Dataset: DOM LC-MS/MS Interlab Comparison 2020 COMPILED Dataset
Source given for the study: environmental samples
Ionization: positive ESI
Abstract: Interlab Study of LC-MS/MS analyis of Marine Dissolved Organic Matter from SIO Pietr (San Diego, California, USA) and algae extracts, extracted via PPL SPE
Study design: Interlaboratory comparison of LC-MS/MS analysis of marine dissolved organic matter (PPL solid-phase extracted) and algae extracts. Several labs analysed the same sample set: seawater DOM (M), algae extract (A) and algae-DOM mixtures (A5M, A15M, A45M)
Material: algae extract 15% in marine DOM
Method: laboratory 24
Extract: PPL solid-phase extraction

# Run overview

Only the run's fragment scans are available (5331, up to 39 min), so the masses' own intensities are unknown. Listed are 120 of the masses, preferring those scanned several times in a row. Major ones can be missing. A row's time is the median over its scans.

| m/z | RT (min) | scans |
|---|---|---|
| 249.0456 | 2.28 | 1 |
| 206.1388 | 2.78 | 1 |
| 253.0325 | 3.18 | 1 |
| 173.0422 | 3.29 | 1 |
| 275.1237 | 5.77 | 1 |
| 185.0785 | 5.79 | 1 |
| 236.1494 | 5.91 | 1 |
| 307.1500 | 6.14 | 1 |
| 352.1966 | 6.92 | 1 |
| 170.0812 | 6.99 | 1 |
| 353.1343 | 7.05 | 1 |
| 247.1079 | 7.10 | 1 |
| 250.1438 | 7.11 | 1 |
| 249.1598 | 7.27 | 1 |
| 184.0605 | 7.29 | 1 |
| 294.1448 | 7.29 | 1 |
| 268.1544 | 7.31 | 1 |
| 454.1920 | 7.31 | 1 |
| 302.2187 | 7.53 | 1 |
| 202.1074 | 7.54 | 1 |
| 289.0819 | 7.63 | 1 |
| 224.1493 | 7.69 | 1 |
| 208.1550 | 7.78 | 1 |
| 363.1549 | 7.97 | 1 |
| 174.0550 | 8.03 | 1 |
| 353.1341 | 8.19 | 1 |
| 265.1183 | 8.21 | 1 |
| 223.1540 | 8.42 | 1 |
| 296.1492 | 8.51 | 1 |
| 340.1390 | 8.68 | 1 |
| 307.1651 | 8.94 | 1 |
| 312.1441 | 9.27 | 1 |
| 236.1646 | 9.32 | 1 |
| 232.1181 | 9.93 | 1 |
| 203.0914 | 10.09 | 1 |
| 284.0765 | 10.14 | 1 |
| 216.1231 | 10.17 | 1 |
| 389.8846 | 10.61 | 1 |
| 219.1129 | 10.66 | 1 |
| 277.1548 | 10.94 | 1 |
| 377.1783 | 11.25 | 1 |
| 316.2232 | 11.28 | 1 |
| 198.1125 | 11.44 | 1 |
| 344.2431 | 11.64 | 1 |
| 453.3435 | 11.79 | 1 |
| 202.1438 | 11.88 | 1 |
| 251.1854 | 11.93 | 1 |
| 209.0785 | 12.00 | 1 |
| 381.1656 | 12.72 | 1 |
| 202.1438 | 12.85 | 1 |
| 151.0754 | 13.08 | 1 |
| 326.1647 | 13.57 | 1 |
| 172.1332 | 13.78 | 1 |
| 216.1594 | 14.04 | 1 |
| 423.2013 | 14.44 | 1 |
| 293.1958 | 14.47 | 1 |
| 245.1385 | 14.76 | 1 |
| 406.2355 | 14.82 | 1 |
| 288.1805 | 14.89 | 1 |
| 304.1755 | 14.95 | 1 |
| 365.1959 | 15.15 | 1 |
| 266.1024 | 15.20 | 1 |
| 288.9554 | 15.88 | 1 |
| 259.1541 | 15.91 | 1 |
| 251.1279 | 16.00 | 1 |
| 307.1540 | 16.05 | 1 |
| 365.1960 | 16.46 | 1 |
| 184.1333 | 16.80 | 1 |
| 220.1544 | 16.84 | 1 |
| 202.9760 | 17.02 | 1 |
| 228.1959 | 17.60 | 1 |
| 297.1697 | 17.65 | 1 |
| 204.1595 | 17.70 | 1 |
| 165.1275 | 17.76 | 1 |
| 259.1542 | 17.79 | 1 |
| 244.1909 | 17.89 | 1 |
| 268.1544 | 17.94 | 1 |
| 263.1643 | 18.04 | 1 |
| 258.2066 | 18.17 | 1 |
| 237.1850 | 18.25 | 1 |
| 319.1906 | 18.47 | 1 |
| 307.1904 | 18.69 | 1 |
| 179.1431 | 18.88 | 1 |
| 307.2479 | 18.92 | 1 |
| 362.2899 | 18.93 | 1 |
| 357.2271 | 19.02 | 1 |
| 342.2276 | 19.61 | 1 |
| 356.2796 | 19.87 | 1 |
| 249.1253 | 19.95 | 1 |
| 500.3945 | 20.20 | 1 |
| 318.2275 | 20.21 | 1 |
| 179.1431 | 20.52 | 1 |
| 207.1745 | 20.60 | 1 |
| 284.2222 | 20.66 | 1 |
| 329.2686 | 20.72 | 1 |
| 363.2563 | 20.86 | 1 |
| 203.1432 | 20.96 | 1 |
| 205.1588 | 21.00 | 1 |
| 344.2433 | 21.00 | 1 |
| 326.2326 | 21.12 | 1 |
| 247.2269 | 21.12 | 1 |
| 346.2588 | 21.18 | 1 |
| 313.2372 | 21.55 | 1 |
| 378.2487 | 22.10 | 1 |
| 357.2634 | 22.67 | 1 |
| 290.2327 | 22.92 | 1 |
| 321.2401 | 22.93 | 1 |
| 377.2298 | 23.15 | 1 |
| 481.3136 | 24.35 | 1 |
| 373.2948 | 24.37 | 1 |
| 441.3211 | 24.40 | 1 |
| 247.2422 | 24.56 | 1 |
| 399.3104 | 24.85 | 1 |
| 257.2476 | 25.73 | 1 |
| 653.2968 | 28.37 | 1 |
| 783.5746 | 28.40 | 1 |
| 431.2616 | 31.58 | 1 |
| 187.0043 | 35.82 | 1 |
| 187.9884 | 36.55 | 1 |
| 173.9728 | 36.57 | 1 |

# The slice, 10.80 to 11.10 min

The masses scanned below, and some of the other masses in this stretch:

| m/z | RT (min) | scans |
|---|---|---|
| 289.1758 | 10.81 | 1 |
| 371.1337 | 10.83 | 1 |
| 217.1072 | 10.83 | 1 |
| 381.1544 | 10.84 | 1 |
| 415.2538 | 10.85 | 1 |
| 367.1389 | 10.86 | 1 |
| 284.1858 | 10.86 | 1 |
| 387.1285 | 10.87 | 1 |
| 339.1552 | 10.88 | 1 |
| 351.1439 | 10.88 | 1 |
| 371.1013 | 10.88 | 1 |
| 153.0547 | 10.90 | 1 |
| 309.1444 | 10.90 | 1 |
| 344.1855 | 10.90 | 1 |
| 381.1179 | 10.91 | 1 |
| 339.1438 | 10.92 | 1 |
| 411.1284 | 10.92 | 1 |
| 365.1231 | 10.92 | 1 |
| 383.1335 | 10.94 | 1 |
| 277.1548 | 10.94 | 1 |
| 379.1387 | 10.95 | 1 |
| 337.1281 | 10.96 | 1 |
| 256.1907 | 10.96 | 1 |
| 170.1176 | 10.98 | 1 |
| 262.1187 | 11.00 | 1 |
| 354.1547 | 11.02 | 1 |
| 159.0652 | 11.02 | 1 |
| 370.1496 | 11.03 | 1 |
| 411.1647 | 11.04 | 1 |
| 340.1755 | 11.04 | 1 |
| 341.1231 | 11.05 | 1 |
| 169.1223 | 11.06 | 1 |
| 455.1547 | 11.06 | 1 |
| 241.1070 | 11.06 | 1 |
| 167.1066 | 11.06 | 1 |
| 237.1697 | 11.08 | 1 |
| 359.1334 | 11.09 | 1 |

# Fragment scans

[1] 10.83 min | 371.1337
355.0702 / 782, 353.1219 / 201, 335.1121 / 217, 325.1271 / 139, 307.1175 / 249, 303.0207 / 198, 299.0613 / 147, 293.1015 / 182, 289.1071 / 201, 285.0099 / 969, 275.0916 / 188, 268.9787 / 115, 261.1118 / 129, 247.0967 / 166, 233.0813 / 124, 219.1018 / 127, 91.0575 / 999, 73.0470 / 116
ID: Likely formula C17H22O9 ([M+H]+, ion C17H23O9+). Much of the strong signal is not assigned to this ion.

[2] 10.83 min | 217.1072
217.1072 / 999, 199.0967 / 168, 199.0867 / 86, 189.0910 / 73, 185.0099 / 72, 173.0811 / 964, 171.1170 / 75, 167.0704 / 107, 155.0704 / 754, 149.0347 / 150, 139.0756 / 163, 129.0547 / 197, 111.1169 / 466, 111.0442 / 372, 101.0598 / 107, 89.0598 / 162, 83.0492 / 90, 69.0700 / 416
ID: Likely formula C10H16O5 ([M+H]+, ion C10H17O5+). A better scan would help confirm this.
Peak assignments: 69.0700 C5H9+; 83.0492 C5H7O+; 89.0598 C4H9O2+; 101.0598 C5H9O2+; 111.0442 C6H7O2+; 111.1169 C8H15+; 129.0547 C6H9O3+; 139.0756 C8H11O2+; 155.0704 C8H11O3+; 167.0704 C9H11O3+; 173.0811 C8H13O4+; 199.0967 C10H15O4+; 217.1072 C10H17O5+ (precursor)
Structure candidates, most likely first: Lactone G (AA-DEG), O=C1CCCCC(=O)OCCOCCO1 as [M+H]+, p=0.26; bis(2-hydroxyethyl) hexanedioate, O=C(CCCCC(=O)OCCO)OCCO as [M+H-H2O]+, p=0.08; 6-[2-(2-hydroxyethoxy)ethoxy]-6-oxohexanoic acid, O=C(O)CCCCC(=O)OCCOCCO as [M+H-H2O]+, p=0.03; something else, p=0.63

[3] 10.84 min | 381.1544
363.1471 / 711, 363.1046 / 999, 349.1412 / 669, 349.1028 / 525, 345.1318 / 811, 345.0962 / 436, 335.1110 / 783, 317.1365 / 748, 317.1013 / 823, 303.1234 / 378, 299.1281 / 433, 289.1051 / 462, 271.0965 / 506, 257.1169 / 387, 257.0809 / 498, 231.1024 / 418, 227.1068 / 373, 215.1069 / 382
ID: Likely formula C19H24O8 ([M+H]+, ion C19H25O8+). A better scan would help confirm this.
Peak assignments: 215.1069 C14H15O2+; 227.1068 C15H15O2+; 231.1024 C14H15O3+; 257.1169 C16H17O3+; 271.0965 C16H15O4+; 299.1281 C18H19O4+; 303.1234 C17H19O5+

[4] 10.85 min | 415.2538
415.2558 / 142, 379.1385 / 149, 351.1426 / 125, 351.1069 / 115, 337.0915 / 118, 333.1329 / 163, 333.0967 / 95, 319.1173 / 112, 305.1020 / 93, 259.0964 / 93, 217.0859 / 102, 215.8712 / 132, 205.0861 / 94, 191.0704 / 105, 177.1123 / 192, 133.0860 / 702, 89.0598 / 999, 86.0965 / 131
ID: By mass alone: 133.0860 C6H13O3+, 89.0598 C4H9O2+, 86.0965 C5H12N+. No confident formula. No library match.

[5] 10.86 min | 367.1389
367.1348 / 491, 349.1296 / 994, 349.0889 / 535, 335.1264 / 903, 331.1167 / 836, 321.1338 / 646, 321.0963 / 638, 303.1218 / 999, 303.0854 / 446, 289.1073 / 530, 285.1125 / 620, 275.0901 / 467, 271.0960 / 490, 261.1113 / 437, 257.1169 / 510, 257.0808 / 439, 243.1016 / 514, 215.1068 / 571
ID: Likely formula C18H22O8 ([M+H]+, ion C18H23O8+).
Peak assignments: 215.1068 C14H15O2+; 243.1016 C15H15O3+; 257.0808 C15H13O4+; 257.1169 C16H17O3+; 271.0960 C16H15O4+; 285.1125 C17H17O4+; 289.1073 C16H17O5+; 321.0963 C16H17O7+; 321.1338 C17H21O6+; 367.1348 C18H23O8+ (precursor)

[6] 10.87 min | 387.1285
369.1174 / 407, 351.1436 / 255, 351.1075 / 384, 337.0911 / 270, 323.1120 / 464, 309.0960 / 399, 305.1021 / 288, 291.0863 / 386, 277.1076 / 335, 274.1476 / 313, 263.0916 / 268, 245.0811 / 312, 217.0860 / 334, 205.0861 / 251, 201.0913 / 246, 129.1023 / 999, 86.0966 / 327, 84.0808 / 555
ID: Neutral losses: H2O to 369.1174, 2 H2O to 351.1075, CH2O2 + H2O to 323.1120. By mass alone: 129.1023 C6H13N2O+, 86.0966 C5H12N+, 84.0808 C5H10N+. No confident formula. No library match.

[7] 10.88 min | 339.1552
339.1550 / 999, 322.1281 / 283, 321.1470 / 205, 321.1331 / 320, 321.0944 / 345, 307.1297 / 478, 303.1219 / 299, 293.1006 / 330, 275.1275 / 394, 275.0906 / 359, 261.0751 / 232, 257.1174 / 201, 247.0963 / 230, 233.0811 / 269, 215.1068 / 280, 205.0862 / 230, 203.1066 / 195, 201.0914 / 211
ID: Tentative composition C16H23N2O6+. A better scan would help confirm this.
Peak assignments: 201.0914 C13H13O2+; 203.1066 C13H15O2+; 205.0862 C12H13O3+; 215.1068 C14H15O2+; 233.0811 C13H13O4+; 247.0963 C14H15O4+; 261.0751 C14H13O5+; 307.1297 C15H19N2O5+; 322.1281 C16H20NO6+; 339.1550 C16H23N2O6+ (precursor)

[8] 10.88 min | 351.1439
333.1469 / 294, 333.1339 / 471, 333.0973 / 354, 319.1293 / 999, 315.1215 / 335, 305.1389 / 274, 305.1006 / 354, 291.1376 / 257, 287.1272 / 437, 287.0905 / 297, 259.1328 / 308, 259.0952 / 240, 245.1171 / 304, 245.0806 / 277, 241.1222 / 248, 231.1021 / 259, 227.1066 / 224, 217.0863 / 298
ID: Likely formula C18H22O7 ([M+H]+, ion C18H23O7+).
Peak assignments: 217.0863 C13H13O3+; 227.1066 C15H15O2+; 231.1021 C14H15O3+; 241.1222 C16H17O2+; 245.0806 C14H13O4+; 245.1171 C15H17O3+; 259.1328 C16H19O3+; 287.1272 C17H19O4+; 305.1389 C17H21O5+; 333.1339 C18H21O6+

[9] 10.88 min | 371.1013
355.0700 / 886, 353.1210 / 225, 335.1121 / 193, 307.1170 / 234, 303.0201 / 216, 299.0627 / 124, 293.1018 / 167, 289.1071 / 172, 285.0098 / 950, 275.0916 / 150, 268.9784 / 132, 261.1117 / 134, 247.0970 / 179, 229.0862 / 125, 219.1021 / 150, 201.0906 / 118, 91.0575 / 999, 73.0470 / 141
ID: Likely siloxane background ion.

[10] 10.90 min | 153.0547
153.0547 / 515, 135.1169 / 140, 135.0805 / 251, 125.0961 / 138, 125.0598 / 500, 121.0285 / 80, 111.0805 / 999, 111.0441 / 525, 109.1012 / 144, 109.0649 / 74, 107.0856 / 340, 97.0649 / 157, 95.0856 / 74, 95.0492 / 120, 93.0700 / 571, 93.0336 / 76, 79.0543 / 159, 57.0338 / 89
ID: Ion formula C8H9O3+; adduct and structure open.
Peak assignments: 57.0338 C3H5O+; 79.0543 C6H7+; 93.0336 C6H5O+; 95.0492 C6H7O+; 97.0649 C6H9O+; 109.0649 C7H9O+; 111.0441 C6H7O2+; 121.0285 C7H5O2+; 125.0598 C7H9O2+; 153.0547 C8H9O3+ (precursor)

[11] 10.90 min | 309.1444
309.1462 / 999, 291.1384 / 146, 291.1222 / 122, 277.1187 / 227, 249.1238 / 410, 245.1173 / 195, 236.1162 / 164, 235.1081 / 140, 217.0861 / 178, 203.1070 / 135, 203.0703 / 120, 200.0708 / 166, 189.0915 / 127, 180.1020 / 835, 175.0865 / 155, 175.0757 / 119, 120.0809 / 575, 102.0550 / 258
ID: Tentatively COC(=O)CC(N)C(=O)NC(Cc1ccccc1)C(=O)OC or a related isomer (C15H20N2O5, [M+H]+). Class: Carboxylic acids and derivatives.
Peak assignments: 102.0550 C4H8NO2+; 120.0809 C8H10N+; 175.0757 C11H11O2+; 175.0865 C10H11N2O+; 180.1020 C10H14NO2+; 189.0915 C12H13O2+; 200.0708 C12H10NO2+; 203.0703 C12H11O3+; 203.1070 C13H15O2+; 217.0861 C13H13O3+; 235.1081 C12H15N2O3+; 236.1162 C12H16N2O3+•; 249.1238 C13H17N2O3+; 277.1187 C14H17N2O4+; 309.1462 C15H21N2O5+ (precursor)

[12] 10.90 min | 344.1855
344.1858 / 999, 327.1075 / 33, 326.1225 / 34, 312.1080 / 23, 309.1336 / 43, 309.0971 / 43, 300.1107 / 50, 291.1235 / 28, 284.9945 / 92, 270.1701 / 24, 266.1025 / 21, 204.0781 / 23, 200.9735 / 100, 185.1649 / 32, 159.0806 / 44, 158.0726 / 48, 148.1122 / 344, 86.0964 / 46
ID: Ion formula C20H26NO4+; adduct and structure open.
Peak assignments: 86.0964 C5H12N+; 148.1122 C10H14N+; 158.0726 C11H10O+•; 159.0806 C11H11O+; 344.1858 C20H26NO4+ (precursor)

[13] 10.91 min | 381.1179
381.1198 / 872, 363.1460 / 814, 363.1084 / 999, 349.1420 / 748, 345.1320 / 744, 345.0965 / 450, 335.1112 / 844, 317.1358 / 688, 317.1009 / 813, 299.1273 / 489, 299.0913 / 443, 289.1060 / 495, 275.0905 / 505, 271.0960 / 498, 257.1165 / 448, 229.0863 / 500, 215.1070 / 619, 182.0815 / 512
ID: Likely formula C18H20O9 ([M+H]+, ion C18H21O9+).
Peak assignments: 215.1070 C14H15O2+; 229.0863 C14H13O3+; 257.1165 C16H17O3+; 271.0960 C16H15O4+; 299.0913 C17H15O5+; 345.0965 C18H17O7+; 363.1084 C18H19O8+; 381.1198 C18H21O9+ (precursor)

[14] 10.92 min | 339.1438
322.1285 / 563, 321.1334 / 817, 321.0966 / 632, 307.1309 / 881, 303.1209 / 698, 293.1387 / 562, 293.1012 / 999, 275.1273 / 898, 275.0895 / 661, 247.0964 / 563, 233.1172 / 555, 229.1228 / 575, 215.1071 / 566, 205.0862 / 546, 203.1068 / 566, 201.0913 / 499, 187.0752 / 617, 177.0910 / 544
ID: Likely formula C17H22O7 ([M+H]+, ion C17H23O7+).
Peak assignments: 177.0910 C11H13O2+; 187.0752 C12H11O2+; 201.0913 C13H13O2+; 203.1068 C13H15O2+; 205.0862 C12H13O3+; 215.1071 C14H15O2+; 229.1228 C15H17O2+; 233.1172 C14H17O3+; 247.0964 C14H15O4+; 275.1273 C16H19O4+; 293.1387 C16H21O5+; 321.1334 C17H21O6+

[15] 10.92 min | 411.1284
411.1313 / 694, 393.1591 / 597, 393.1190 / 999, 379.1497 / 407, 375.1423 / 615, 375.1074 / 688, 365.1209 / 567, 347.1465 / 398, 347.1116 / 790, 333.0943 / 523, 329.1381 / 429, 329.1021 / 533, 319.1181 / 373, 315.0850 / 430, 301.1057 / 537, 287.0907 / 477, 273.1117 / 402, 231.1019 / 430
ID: Likely formula C19H22O10 ([M+H]+, ion C19H23O10+).
Peak assignments: 231.1019 C14H15O3+; 273.1117 C16H17O4+; 319.1181 C17H19O6+; 329.1021 C18H17O6+; 375.1074 C19H19O8+; 393.1190 C19H21O9+; 411.1313 C19H23O10+ (precursor)

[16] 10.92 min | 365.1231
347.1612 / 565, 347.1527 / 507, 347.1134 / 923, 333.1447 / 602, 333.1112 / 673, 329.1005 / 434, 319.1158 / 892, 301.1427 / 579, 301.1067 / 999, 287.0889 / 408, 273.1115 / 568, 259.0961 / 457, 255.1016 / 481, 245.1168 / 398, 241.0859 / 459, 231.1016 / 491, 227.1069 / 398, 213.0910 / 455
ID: Ion formula C18H21O8+; adduct and structure open.
Peak assignments: 213.0910 C14H13O2+; 227.1069 C15H15O2+; 231.1016 C14H15O3+; 241.0859 C15H13O3+; 245.1168 C15H17O3+; 255.1016 C16H15O3+; 259.0961 C15H15O4+; 273.1115 C16H17O4+; 301.1067 C17H17O5+; 347.1134 C18H19O7+

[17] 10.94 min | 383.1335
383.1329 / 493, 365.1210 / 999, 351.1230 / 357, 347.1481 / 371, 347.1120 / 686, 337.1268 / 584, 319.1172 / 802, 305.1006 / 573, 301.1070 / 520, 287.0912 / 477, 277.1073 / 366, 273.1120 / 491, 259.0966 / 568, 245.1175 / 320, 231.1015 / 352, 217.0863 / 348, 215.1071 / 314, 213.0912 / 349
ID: Likely formula C18H22O9 ([M+H]+, ion C18H23O9+).
Peak assignments: 213.0912 C14H13O2+; 215.1071 C14H15O2+; 217.0863 C13H13O3+; 231.1015 C14H15O3+; 245.1175 C15H17O3+; 259.0966 C15H15O4+; 273.1120 C16H17O4+; 277.1073 C15H17O5+; 287.0912 C16H15O5+; 301.1070 C17H17O5+; 319.1172 C17H19O6+; 347.1120 C18H19O7+; 383.1329 C18H23O9+ (precursor)

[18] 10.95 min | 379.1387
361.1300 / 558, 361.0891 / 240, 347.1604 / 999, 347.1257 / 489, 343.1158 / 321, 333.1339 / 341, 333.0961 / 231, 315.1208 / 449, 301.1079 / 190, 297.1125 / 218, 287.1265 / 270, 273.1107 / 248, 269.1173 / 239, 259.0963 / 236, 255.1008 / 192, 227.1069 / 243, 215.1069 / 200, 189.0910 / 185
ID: Likely formula C19H22O8 ([M+H]+, ion C19H23O8+).

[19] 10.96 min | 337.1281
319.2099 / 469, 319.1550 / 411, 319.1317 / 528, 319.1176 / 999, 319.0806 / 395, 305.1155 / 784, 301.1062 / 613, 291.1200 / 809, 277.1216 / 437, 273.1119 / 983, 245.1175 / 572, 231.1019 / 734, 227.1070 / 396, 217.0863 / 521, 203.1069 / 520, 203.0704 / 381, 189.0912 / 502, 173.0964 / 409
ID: Ion formula C17H21O7+; adduct and structure open.
Peak assignments: 173.0964 C12H13O+; 189.0912 C12H13O2+; 203.0704 C12H11O3+; 203.1069 C13H15O2+; 217.0863 C13H13O3+; 227.1070 C15H15O2+; 231.1019 C14H15O3+; 245.1175 C15H17O3+; 273.1119 C16H17O4+; 319.1176 C17H19O6+

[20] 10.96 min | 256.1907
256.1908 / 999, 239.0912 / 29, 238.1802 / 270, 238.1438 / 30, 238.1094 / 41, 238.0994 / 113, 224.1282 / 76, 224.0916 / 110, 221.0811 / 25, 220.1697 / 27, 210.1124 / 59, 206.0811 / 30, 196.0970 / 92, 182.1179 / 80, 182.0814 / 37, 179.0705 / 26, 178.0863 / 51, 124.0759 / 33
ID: Tentative composition C14H26NO3+.

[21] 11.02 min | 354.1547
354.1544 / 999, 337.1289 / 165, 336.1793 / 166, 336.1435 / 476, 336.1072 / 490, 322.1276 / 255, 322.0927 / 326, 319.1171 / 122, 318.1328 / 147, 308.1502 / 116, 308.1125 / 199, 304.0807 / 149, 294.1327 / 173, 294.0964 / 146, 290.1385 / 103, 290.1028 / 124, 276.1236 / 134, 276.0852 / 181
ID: Ion formula C17H24NO7+; adduct and structure open.
Peak assignments: 276.1236 C15H18NO4+; 290.1028 C15H16NO5+; 290.1385 C16H20NO4+; 308.1125 C15H18NO6+; 308.1502 C16H22NO5+; 319.1171 C17H19O6+; 336.1435 C17H22NO6+; 337.1289 C17H21O7+; 354.1544 C17H24NO7+ (precursor)

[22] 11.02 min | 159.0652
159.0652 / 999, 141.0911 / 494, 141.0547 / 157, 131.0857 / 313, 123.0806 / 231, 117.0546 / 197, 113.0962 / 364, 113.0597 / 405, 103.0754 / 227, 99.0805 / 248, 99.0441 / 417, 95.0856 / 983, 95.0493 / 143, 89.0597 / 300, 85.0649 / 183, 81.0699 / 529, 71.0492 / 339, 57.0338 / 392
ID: Likely formula C7H10O4 ([M+H]+, ion C7H11O4+).
Peak assignments: 57.0338 C3H5O+; 71.0492 C4H7O+; 81.0699 C6H9+; 85.0649 C5H9O+; 89.0597 C4H9O2+; 95.0493 C6H7O+; 99.0441 C5H7O2+; 103.0754 C5H11O2+; 113.0597 C6H9O2+; 117.0546 C5H9O3+; 141.0547 C7H9O3+; 159.0652 C7H11O4+ (precursor)

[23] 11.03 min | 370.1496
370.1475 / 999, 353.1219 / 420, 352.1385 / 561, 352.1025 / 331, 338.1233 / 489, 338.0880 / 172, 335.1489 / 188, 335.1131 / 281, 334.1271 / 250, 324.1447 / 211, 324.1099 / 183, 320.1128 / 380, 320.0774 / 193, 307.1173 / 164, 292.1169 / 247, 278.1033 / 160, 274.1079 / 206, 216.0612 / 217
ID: Neutral losses: H2O to 352.1385, CH4O to 338.1233, H2O + NH3 to 335.1131, CH2O2 to 324.1447. No confident formula. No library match.

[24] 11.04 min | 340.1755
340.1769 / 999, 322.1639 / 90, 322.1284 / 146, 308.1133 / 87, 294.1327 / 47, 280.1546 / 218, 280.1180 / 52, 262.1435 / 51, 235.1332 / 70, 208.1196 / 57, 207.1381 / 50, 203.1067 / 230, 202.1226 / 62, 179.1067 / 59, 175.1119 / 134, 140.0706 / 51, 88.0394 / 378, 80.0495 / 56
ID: Likely formula C17H25NO6 ([M+H]+, ion C17H26NO6+).
Peak assignments: 80.0495 C5H6N+; 88.0394 C3H6NO2+; 140.0706 C7H10NO2+; 175.1119 C12H15O+; 179.1067 C11H15O2+; 202.1226 C13H16NO+; 203.1067 C13H15O2+; 207.1381 C13H19O2+; 235.1332 C14H19O3+; 262.1435 C15H20NO3+; 280.1180 C14H18NO5+; 280.1546 C15H22NO4+; 340.1769 C17H26NO6+ (precursor)

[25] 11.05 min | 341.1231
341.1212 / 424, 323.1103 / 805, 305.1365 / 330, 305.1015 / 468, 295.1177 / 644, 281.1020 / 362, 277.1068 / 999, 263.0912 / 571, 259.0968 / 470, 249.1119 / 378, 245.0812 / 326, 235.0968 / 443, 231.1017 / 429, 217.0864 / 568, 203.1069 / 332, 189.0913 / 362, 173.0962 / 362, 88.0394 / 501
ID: Ion formula C16H21O8+; adduct and structure open.
Peak assignments: 173.0962 C12H13O+; 189.0913 C12H13O2+; 203.1069 C13H15O2+; 217.0864 C13H13O3+; 231.1017 C14H15O3+; 235.0968 C13H15O4+; 245.0812 C14H13O4+; 249.1119 C14H17O4+; 259.0968 C15H15O4+; 263.0912 C14H15O5+; 277.1068 C15H17O5+; 281.1020 C14H17O6+; 295.1177 C15H19O6+; 305.1015 C16H17O6+; 341.1212 C16H21O8+ (precursor)

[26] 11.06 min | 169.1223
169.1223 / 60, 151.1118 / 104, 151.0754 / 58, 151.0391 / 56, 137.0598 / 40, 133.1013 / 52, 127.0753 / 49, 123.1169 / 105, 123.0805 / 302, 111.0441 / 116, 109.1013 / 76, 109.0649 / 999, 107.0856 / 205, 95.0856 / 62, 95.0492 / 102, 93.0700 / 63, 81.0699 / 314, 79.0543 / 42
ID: Ion formula C10H17O2+; adduct and structure open.
Peak assignments: 79.0543 C6H7+; 81.0699 C6H9+; 93.0700 C7H9+; 95.0492 C6H7O+; 95.0856 C7H11+; 107.0856 C8H11+; 109.0649 C7H9O+; 109.1013 C8H13+; 111.0441 C6H7O2+; 123.0805 C8H11O+; 123.1169 C9H15+; 127.0753 C7H11O2+; 133.1013 C10H13+; 151.1118 C10H15O+; 169.1223 C10H17O2+ (precursor)

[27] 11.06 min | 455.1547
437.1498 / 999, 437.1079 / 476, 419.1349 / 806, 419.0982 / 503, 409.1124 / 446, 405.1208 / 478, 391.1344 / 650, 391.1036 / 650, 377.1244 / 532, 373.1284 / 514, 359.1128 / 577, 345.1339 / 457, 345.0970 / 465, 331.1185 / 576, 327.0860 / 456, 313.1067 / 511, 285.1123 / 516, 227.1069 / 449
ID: Tentative composition C21H27O11+.
Peak assignments: 227.1069 C15H15O2+; 285.1123 C17H17O4+; 313.1067 C18H17O5+; 327.0860 C18H15O6+; 331.1185 C18H19O6+; 345.0970 C18H17O7+; 345.1339 C19H21O6+; 359.1128 C19H19O7+; 373.1284 C20H21O7+; 377.1244 C19H21O8+; 391.1036 C19H19O9+; 409.1124 C19H21O10+; 419.1349 C21H23O9+

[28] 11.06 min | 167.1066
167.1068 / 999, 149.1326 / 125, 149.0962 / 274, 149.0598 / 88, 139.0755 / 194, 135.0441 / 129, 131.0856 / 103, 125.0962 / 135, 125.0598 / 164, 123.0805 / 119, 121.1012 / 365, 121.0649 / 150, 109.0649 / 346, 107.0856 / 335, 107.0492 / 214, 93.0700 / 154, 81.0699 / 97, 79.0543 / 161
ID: Ion formula C10H15O2+; adduct and structure open.
Peak assignments: 79.0543 C6H7+; 81.0699 C6H9+; 93.0700 C7H9+; 107.0492 C7H7O+; 107.0856 C8H11+; 109.0649 C7H9O+; 121.0649 C8H9O+; 121.1012 C9H13+; 123.0805 C8H11O+; 125.0598 C7H9O2+; 125.0962 C8H13O+; 131.0856 C10H11+; 139.0755 C8H11O2+; 149.0962 C10H13O+; 167.1068 C10H15O2+ (precursor)

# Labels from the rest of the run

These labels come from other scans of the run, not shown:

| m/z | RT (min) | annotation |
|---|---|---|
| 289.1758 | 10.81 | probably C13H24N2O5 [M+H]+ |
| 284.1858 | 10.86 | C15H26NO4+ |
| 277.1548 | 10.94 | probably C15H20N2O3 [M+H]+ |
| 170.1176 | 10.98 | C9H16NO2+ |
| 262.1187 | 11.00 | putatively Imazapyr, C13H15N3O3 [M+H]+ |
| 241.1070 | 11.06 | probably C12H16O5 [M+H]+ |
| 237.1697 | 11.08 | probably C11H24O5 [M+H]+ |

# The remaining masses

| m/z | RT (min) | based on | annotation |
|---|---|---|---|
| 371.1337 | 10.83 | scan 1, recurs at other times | probably C17H22O9 [M+H]+ (the spectrum may be mixed) (perhaps background, or a peak's tail) |
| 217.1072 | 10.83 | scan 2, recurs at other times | probably C10H16O5 [M+H]+ (perhaps background, or a peak's tail) |
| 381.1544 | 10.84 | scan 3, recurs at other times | probably C19H24O8 [M+H]+ (perhaps background, or a peak's tail) |
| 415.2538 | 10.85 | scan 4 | unlabelled |
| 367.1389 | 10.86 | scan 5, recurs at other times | probably C18H22O8 [M+H]+ (perhaps background, or a peak's tail) |
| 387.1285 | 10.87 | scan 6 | unlabelled |
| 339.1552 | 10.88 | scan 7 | tentatively C16H23N2O6+ |
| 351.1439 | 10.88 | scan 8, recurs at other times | probably C18H22O7 [M+H]+ (perhaps background, or a peak's tail) |
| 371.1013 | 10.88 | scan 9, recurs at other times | probably a siloxane background ion (perhaps background, or a peak's tail) |
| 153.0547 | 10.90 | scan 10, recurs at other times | C8H9O3+ (perhaps background, or a peak's tail) |
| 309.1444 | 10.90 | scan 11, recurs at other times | tentatively COC(=O)CC(N)C(=O)NC(Cc1ccccc1)C(=O)OC or an isomer, C15H20N2O5 [M+H]+ (perhaps background, or a peak's tail) |
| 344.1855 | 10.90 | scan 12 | C20H26NO4+ |
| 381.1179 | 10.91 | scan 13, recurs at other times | probably C18H20O9 [M+H]+ (perhaps background, or a peak's tail) |
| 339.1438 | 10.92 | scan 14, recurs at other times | probably C17H22O7 [M+H]+ (perhaps background, or a peak's tail) |
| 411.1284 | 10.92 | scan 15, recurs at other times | probably C19H22O10 [M+H]+ (perhaps background, or a peak's tail) |
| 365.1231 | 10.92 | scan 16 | C18H21O8+ |
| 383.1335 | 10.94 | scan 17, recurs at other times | probably C18H22O9 [M+H]+ (perhaps background, or a peak's tail) |
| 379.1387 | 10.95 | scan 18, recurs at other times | probably C19H22O8 [M+H]+ (perhaps background, or a peak's tail) |
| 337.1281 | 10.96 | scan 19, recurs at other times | C17H21O7+ (perhaps background, or a peak's tail) |
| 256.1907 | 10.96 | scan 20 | tentatively C14H26NO3+ |
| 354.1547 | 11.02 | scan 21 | C17H24NO7+ |
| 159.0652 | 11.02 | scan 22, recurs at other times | probably C7H10O4 [M+H]+ (perhaps background, or a peak's tail) |
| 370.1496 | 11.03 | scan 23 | unlabelled |
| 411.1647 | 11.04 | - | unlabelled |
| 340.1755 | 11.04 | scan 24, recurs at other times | probably C17H25NO6 [M+H]+ (perhaps background, or a peak's tail) |
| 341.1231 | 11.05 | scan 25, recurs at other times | C16H21O8+ (perhaps background, or a peak's tail) |
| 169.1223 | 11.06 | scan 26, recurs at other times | C10H17O2+ (perhaps background, or a peak's tail) |
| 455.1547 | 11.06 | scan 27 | tentatively C21H27O11+ |
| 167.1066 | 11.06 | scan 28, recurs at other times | C10H15O2+ (perhaps background, or a peak's tail) |
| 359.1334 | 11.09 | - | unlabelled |